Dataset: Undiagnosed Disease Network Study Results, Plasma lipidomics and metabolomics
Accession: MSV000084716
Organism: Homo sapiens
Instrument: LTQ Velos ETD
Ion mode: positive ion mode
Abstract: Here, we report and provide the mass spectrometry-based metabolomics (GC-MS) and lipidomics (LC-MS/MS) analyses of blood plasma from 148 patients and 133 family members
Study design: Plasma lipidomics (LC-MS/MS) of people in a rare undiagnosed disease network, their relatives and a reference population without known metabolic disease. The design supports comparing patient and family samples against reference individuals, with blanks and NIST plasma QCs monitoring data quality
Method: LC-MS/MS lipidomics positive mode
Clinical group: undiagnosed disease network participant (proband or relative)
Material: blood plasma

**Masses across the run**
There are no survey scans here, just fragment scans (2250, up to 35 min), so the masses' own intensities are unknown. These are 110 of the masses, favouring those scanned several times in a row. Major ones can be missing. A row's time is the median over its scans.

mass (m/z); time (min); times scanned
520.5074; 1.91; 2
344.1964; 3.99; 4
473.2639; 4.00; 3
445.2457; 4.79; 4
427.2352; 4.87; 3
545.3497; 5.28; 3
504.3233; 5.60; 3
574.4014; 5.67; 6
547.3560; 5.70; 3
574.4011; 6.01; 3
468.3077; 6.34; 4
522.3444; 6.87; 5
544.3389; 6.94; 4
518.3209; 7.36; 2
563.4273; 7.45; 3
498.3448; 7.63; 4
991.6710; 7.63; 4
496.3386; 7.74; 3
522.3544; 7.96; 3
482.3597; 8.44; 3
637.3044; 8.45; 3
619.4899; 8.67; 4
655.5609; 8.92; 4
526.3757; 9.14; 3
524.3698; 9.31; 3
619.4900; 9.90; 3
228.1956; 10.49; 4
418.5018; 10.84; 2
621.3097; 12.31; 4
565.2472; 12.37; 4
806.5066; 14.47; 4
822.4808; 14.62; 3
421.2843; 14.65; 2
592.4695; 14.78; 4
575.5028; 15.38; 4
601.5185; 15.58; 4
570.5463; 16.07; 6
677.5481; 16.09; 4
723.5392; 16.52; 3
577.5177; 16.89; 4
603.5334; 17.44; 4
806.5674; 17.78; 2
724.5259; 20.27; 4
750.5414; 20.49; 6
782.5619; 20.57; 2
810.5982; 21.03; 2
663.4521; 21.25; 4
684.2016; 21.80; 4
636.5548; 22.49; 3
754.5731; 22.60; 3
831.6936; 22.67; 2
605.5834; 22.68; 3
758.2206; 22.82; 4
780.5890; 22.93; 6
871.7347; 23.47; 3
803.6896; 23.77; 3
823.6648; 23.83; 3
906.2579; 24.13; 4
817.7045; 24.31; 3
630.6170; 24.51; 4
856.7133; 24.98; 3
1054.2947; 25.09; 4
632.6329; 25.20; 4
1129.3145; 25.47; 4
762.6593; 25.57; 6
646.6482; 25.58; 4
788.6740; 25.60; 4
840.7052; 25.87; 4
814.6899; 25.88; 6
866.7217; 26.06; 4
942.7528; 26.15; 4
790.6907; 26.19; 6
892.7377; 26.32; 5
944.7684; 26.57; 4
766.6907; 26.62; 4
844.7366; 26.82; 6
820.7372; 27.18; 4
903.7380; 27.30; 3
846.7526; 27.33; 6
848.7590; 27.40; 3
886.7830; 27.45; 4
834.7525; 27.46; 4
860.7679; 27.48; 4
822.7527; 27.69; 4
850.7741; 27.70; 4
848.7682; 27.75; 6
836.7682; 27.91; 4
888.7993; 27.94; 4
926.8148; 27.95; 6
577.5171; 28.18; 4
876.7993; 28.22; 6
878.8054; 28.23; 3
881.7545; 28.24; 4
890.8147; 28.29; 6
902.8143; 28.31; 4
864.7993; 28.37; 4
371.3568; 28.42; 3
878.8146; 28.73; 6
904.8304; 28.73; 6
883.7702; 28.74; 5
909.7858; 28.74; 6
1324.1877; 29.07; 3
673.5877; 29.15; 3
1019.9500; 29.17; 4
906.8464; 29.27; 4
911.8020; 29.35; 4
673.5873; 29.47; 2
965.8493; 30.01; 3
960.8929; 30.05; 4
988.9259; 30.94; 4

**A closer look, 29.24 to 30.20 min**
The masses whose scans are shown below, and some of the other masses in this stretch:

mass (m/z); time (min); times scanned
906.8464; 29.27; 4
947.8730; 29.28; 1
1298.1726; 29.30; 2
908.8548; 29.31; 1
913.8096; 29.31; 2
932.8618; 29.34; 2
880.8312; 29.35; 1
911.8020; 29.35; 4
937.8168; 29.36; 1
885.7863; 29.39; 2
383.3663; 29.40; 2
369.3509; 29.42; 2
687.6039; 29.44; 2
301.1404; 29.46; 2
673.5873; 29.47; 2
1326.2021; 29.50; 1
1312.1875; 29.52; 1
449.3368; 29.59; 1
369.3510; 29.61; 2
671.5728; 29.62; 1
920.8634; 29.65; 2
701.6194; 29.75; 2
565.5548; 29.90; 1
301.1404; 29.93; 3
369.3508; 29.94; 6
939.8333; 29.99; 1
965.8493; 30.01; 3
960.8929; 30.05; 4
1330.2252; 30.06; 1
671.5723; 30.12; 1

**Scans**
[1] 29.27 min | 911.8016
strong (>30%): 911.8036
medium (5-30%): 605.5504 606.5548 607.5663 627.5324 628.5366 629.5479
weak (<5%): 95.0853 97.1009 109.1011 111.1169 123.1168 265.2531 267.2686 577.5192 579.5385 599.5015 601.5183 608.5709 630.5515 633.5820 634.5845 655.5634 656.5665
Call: Likely formula C57H108O6 ([M+Na]+, ion C57H108NaO6+). Likely class: Glycerolipids.
Peaks: 95.0853: C7H11+ | 97.1009: C7H13+ | 109.1011: C8H13+ | 123.1168: C9H15+ | 265.2531: C18H33O+ | 267.2686: C18H35O+ | 577.5192: C37H69O4+ | 599.5015: C37H68NaO4+ | 605.5504: C39H73O4+ | 607.5663: C39H75O4+ | 627.5324: C39H72NaO4+ | 633.5820: C41H77O4+ | 655.5634: C41H76NaO4+ | 911.8036: precursor

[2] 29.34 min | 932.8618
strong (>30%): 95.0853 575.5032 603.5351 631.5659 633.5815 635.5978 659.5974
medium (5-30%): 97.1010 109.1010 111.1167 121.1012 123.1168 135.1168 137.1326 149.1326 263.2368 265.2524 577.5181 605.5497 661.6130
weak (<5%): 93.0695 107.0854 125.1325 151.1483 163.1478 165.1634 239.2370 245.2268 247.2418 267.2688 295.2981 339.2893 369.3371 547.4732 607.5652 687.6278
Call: Level 3: TG 56:2 | C59H110O6 | [M+NH4]+.
Peaks: 95.0853: C7H11+ | 97.1010: C7H13+ | 109.1010: C8H13+ | 111.1167: C8H15+ | 121.1012: C9H13+ | 123.1168: C9H15+ | 135.1168: C10H15+ | 137.1326: C10H17+ | 149.1326: C11H17+ | 151.1483: C11H19+ | 239.2370: C16H31O+ | 247.2418: C18H31+ | 263.2368: C18H31O+ | 265.2524: C18H33O+ | 575.5032: C37H67O4+ | 577.5181: C37H69O4+ | 603.5351: C39H71O4+ | 605.5497: C39H73O4+ | 631.5659: C41H75O4+ | 633.5815: C41H77O4+ | 635.5978: C41H79O4+ | 659.5974: C43H79O4+ | 661.6130: C43H81O4+

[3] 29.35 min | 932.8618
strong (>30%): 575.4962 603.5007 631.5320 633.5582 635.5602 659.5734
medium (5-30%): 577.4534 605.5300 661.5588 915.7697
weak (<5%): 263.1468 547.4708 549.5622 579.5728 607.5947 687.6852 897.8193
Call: Composition C59H114NO6+; not identified further. Some main peaks are unassigned, so the spectrum may be mixed.

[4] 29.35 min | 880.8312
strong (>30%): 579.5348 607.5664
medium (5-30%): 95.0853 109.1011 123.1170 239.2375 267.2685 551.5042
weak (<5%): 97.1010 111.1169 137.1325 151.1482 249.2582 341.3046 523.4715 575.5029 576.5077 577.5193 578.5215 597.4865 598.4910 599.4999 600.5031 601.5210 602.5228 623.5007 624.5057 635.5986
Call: triacylglycerol; TG 52:0; C55H106O6; [M+NH4]+.
Peaks: 95.0853: C7H11+ | 97.1010: C7H13+ | 109.1011: C8H13+ | 123.1170: C9H15+ | 239.2375: C16H31O+ | 267.2685: C18H35O+ | 551.5042: C35H67O4+ | 579.5348: C37H71O4+ | 607.5664: C39H75O4+

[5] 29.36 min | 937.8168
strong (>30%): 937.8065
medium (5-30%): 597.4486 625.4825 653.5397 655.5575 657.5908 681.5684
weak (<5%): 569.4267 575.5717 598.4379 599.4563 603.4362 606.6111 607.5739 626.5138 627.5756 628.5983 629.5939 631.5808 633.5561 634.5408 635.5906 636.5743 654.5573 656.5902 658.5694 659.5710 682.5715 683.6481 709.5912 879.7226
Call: Comes out with scan 2, and together they fit one molecule, C59H110O6, as [M+NH4]+ there and [M+Na]+ here. That would make the ion C59H110NaO6+.

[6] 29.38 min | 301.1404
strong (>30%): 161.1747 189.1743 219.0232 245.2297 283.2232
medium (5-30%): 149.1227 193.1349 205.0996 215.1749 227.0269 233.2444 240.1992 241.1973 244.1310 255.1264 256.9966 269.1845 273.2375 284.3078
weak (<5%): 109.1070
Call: Ion formula probably C16H22NaO4+. This scan alone may not settle the call. Some main peaks are unassigned, so the spectrum may be mixed.

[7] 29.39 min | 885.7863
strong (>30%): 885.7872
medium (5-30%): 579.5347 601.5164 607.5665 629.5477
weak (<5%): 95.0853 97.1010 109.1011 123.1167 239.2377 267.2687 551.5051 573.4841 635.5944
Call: Elutes with scan 4, and the two masses fit one molecule, C55H106O6, as [M+NH4]+ there and [M+Na]+ here. The ion is then C55H106NaO6+.
Peaks: 95.0853: C7H11+ | 97.1010: C7H13+ | 109.1011: C8H13+ | 123.1167: C9H15+ | 239.2377: C16H31O+ | 267.2687: C18H35O+ | 551.5051: C35H67O4+ | 573.4841: C35H66NaO4+ | 579.5347: C37H71O4+ | 601.5164: C37H70NaO4+ | 607.5665: C39H75O4+ | 629.5477: C39H74NaO4+ | 885.7872: precursor

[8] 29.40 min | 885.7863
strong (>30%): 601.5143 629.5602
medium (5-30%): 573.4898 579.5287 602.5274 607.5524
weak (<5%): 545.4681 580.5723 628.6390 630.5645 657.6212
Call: Comes out with scan 4, and the two masses fit one molecule, C55H106O6, as [M+NH4]+ there and [M+Na]+ here. The ion is then C55H106NaO6+.
Peaks: 601.5143: C37H70NaO4+

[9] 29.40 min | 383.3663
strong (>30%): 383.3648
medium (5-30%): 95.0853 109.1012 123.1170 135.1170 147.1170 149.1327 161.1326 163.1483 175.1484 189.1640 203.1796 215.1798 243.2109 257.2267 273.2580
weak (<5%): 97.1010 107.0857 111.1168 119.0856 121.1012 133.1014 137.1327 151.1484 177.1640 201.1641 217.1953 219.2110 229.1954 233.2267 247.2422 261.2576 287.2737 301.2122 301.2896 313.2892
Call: Composition C28H47+; not identified further. Likely class: Steroids and steroid derivatives.
Peaks: 95.0853: C7H11+ | 97.1010: C7H13+ | 107.0857: C8H11+ | 109.1012: C8H13+ | 111.1168: C8H15+ | 119.0856: C9H11+ | 121.1012: C9H13+ | 123.1170: C9H15+ | 133.1014: C10H13+ | 135.1170: C10H15+ | 137.1327: C10H17+ | 147.1170: C11H15+ | 149.1327: C11H17+ | 151.1484: C11H19+ | 161.1326: C12H17+ | 163.1483: C12H19+ | 175.1484: C13H19+ | 177.1640: C13H21+ | 189.1640: C14H21+ | 201.1641: C15H21+ | 203.1796: C15H23+ | 215.1798: C16H23+ | 217.1953: C16H25+ | 219.2110: C16H27+ | 229.1954: C17H25+ | 233.2267: C17H29+ | 243.2109: C18H27+ | 247.2422: C18H31+ | 257.2267: C19H29+ | 261.2576: C19H33+ | 273.2580: C20H33+ | 287.2737: C21H35+ | 301.2896: C22H37+ | 313.2892: C23H37+ | 383.3648: precursor

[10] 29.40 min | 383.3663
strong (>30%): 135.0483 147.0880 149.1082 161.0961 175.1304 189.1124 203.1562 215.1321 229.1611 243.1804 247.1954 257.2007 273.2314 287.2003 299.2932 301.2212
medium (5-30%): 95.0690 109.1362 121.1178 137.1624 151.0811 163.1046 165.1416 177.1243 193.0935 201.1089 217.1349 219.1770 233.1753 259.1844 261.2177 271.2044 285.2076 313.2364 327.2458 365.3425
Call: Composition C28H47+; not identified further. This scan alone may not settle the call. Some main peaks are unassigned, so the spectrum may be mixed.

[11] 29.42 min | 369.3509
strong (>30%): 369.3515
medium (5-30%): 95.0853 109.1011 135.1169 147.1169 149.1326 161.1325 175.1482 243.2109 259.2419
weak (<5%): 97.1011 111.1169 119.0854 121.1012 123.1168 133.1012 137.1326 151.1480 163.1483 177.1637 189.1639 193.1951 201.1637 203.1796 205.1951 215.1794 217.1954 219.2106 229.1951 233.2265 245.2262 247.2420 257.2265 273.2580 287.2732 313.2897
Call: Composition C27H45+; not identified further. Likely class: Steroids and steroid derivatives.
Peaks: 95.0853: C7H11+ | 97.1011: C7H13+ | 109.1011: C8H13+ | 111.1169: C8H15+ | 119.0854: C9H11+ | 121.1012: C9H13+ | 123.1168: C9H15+ | 133.1012: C10H13+ | 135.1169: C10H15+ | 137.1326: C10H17+ | 147.1169: C11H15+ | 149.1326: C11H17+ | 151.1480: C11H19+ | 161.1325: C12H17+ | 163.1483: C12H19+ | 175.1482: C13H19+ | 177.1637: C13H21+ | 189.1639: C14H21+ | 193.1951: C14H25+ | 201.1637: C15H21+ | 203.1796: C15H23+ | 205.1951: C15H25+ | 215.1794: C16H23+ | 217.1954: C16H25+ | 219.2106: C16H27+ | 229.1951: C17H25+ | 233.2265: C17H29+ | 243.2109: C18H27+ | 245.2262: C18H29+ | 247.2420: C18H31+ | 257.2265: C19H29+ | 259.2419: C19H31+ | 273.2580: C20H33+ | 287.2732: C21H35+ | 313.2897: C23H37+ | 369.3515: precursor

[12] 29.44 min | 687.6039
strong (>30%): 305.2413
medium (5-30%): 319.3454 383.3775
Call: Ion formula probably C46H80NaO2+. This scan alone may not settle the call. Some main peaks are unassigned, so the spectrum may be mixed.

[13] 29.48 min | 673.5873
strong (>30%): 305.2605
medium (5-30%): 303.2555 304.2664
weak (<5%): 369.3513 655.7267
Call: Composition C45H78NaO2+; not identified further. This scan alone may not settle the call. Some main peaks are unassigned, so the spectrum may be mixed.

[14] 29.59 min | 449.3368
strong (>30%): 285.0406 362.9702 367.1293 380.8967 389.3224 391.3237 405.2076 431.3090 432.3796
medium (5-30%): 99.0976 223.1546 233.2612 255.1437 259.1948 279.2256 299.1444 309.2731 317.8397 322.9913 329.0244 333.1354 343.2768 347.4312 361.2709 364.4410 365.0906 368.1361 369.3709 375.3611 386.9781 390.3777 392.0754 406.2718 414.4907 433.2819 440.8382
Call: Ion formula probably C26H45N2O4+. This scan alone may not settle the call. Some main peaks are unassigned, so the spectrum may be mixed.

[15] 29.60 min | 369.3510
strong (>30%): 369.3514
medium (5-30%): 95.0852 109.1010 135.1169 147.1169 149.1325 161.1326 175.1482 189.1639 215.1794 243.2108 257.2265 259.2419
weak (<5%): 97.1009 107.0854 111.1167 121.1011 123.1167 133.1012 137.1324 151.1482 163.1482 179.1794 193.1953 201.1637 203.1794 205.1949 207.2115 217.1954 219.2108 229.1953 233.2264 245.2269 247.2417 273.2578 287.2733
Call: Composition C27H45+; not identified further. Likely class: Steroids and steroid derivatives.
Peaks: 95.0852: C7H11+ | 97.1009: C7H13+ | 107.0854: C8H11+ | 109.1010: C8H13+ | 111.1167: C8H15+ | 121.1011: C9H13+ | 123.1167: C9H15+ | 133.1012: C10H13+ | 135.1169: C10H15+ | 137.1324: C10H17+ | 147.1169: C11H15+ | 149.1325: C11H17+ | 151.1482: C11H19+ | 161.1326: C12H17+ | 163.1482: C12H19+ | 175.1482: C13H19+ | 179.1794: C13H23+ | 189.1639: C14H21+ | 193.1953: C14H25+ | 201.1637: C15H21+ | 203.1794: C15H23+ | 205.1949: C15H25+ | 207.2115: C15H27+ | 215.1794: C16H23+ | 217.1954: C16H25+ | 219.2108: C16H27+ | 229.1953: C17H25+ | 233.2264: C17H29+ | 243.2108: C18H27+ | 245.2269: C18H29+ | 247.2417: C18H31+ | 257.2265: C19H29+ | 259.2419: C19H31+ | 273.2578: C20H33+ | 287.2733: C21H35+ | 369.3514: precursor

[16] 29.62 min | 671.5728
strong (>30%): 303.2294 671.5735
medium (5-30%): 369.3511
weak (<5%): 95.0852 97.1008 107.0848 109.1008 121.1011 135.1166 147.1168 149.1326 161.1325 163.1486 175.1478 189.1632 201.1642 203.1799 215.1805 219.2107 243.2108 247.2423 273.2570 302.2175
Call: A weak lead: CE 18:2, C45H76O2, [M+Na]+.
Peaks: 147.1168: C11H15+ | 161.1325: C12H17+ | 303.2294: C18H32NaO2+ | 369.3511: C27H45+ | 671.5735: precursor

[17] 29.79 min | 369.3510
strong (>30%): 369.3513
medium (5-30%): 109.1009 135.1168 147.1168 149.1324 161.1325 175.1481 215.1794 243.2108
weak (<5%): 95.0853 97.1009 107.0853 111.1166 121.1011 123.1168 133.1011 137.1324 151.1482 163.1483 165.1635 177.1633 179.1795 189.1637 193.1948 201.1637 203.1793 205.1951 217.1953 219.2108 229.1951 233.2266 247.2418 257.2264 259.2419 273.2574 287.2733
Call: Composition C27H45+; not identified further. Likely class: Steroids and steroid derivatives.
Peaks: 95.0853: C7H11+ | 97.1009: C7H13+ | 107.0853: C8H11+ | 109.1009: C8H13+ | 111.1166: C8H15+ | 121.1011: C9H13+ | 123.1168: C9H15+ | 133.1011: C10H13+ | 135.1168: C10H15+ | 137.1324: C10H17+ | 147.1168: C11H15+ | 149.1324: C11H17+ | 151.1482: C11H19+ | 161.1325: C12H17+ | 163.1483: C12H19+ | 165.1635: C12H21+ | 175.1481: C13H19+ | 177.1633: C13H21+ | 179.1795: C13H23+ | 189.1637: C14H21+ | 193.1948: C14H25+ | 201.1637: C15H21+ | 203.1793: C15H23+ | 205.1951: C15H25+ | 215.1794: C16H23+ | 217.1953: C16H25+ | 219.2108: C16H27+ | 229.1951: C17H25+ | 233.2266: C17H29+ | 243.2108: C18H27+ | 247.2418: C18H31+ | 257.2264: C19H29+ | 259.2419: C19H31+ | 273.2574: C20H33+ | 287.2733: C21H35+ | 369.3513: precursor

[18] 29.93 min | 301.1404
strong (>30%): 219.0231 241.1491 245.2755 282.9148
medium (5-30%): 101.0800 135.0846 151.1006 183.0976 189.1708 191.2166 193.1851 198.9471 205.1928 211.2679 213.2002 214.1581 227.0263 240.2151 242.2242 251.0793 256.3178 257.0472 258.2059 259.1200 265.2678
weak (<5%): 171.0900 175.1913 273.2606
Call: Ion formula probably C16H22NaO4+. This scan alone may not settle the call. Some main peaks are unassigned, so the spectrum may be mixed.

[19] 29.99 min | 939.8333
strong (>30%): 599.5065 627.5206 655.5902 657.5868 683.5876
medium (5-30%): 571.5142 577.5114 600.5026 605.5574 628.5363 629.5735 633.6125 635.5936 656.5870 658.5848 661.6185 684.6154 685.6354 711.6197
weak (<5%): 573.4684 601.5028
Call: Composition C59H112NaO6+; not identified further. This scan alone may not settle the call.

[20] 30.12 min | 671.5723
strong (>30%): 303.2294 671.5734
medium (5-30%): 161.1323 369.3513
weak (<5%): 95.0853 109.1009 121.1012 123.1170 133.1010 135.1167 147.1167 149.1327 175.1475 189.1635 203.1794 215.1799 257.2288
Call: A weak lead: CE 18:2, C45H76O2, [M+Na]+.
Peaks: 147.1167: C11H15+ | 161.1323: C12H17+ | 303.2294: C18H32NaO2+ | 369.3513: C27H45+ | 671.5734: precursor

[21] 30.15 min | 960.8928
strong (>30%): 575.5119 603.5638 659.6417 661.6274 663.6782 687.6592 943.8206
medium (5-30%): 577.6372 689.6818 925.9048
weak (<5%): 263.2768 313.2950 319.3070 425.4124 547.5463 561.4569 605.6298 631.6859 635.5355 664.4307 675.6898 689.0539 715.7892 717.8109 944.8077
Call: Ion formula probably C61H118NO6+.

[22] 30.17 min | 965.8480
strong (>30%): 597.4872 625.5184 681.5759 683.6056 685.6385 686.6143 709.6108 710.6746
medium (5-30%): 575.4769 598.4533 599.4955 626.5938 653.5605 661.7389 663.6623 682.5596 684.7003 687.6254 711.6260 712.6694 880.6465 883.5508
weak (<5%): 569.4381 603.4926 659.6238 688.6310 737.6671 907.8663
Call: Composition C61H114NaO6+; not identified further. This scan alone may not settle the call.

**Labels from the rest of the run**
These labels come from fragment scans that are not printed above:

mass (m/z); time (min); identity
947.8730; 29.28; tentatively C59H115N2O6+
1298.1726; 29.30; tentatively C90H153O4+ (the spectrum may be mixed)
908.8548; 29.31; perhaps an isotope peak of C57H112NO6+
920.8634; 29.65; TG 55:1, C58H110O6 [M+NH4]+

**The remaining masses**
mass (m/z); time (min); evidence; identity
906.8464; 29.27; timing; probably [M+NH4]+ of the molecule that gives 911.8020 (C57H108O6)
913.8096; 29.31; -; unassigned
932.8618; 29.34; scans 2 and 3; TG 56:2, C59H110O6 [M+NH4]+
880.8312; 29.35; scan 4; TG 52:0, C55H106O6 [M+NH4]+
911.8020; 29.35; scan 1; probably C57H108O6 [M+Na]+
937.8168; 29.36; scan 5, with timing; probably [M+Na]+ of the molecule that gives 932.8618 (TG 56:2)
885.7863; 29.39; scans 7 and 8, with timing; probably [M+Na]+ of the molecule that gives 880.8312 (TG 52:0)
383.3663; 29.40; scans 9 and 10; C28H47+
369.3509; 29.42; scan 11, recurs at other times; C27H45+ (perhaps background, or a peak's tail)
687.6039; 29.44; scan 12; tentatively C46H80NaO2+ (the spectrum may be mixed)
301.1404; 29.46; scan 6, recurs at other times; tentatively C16H22NaO4+ (the spectrum may be mixed) (perhaps background, or a peak's tail)
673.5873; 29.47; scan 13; probably C45H78NaO2+ (the spectrum may be mixed)
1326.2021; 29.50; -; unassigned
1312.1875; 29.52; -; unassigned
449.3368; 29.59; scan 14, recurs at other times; tentatively C26H45N2O4+ (the spectrum may be mixed) (perhaps background, or a peak's tail)
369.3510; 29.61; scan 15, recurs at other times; C27H45+ (perhaps background, or a peak's tail)
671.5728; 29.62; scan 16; tentatively CE 18:2, C45H76O2 [M+Na]+
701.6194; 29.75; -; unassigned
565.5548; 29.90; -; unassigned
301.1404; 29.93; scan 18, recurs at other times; tentatively C16H22NaO4+ (the spectrum may be mixed) (perhaps background, or a peak's tail)
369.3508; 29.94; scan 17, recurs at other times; C27H45+ (perhaps background, or a peak's tail)
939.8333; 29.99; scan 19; probably C59H112NaO6+
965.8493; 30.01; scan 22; probably C61H114NaO6+
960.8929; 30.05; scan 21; tentatively C61H118NO6+
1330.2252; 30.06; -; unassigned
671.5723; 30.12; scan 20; tentatively CE 18:2, C45H76O2 [M+Na]+

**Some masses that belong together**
- At 29.34 min, 2 masses probably come from one molecule, TG 56:2 (C59H110O6): 932.8618 [M+NH4]+ and 937.8168 [M+Na]+.
- At 29.35 min, 2 masses probably come from one molecule, TG 52:0 (C55H106O6): 880.8312 [M+NH4]+ and 885.7863 [M+Na]+.
- At 29.35 min, 2 masses probably come from one molecule, C57H108O6: 911.8020 [M+Na]+ and 906.8464 [M+NH4]+.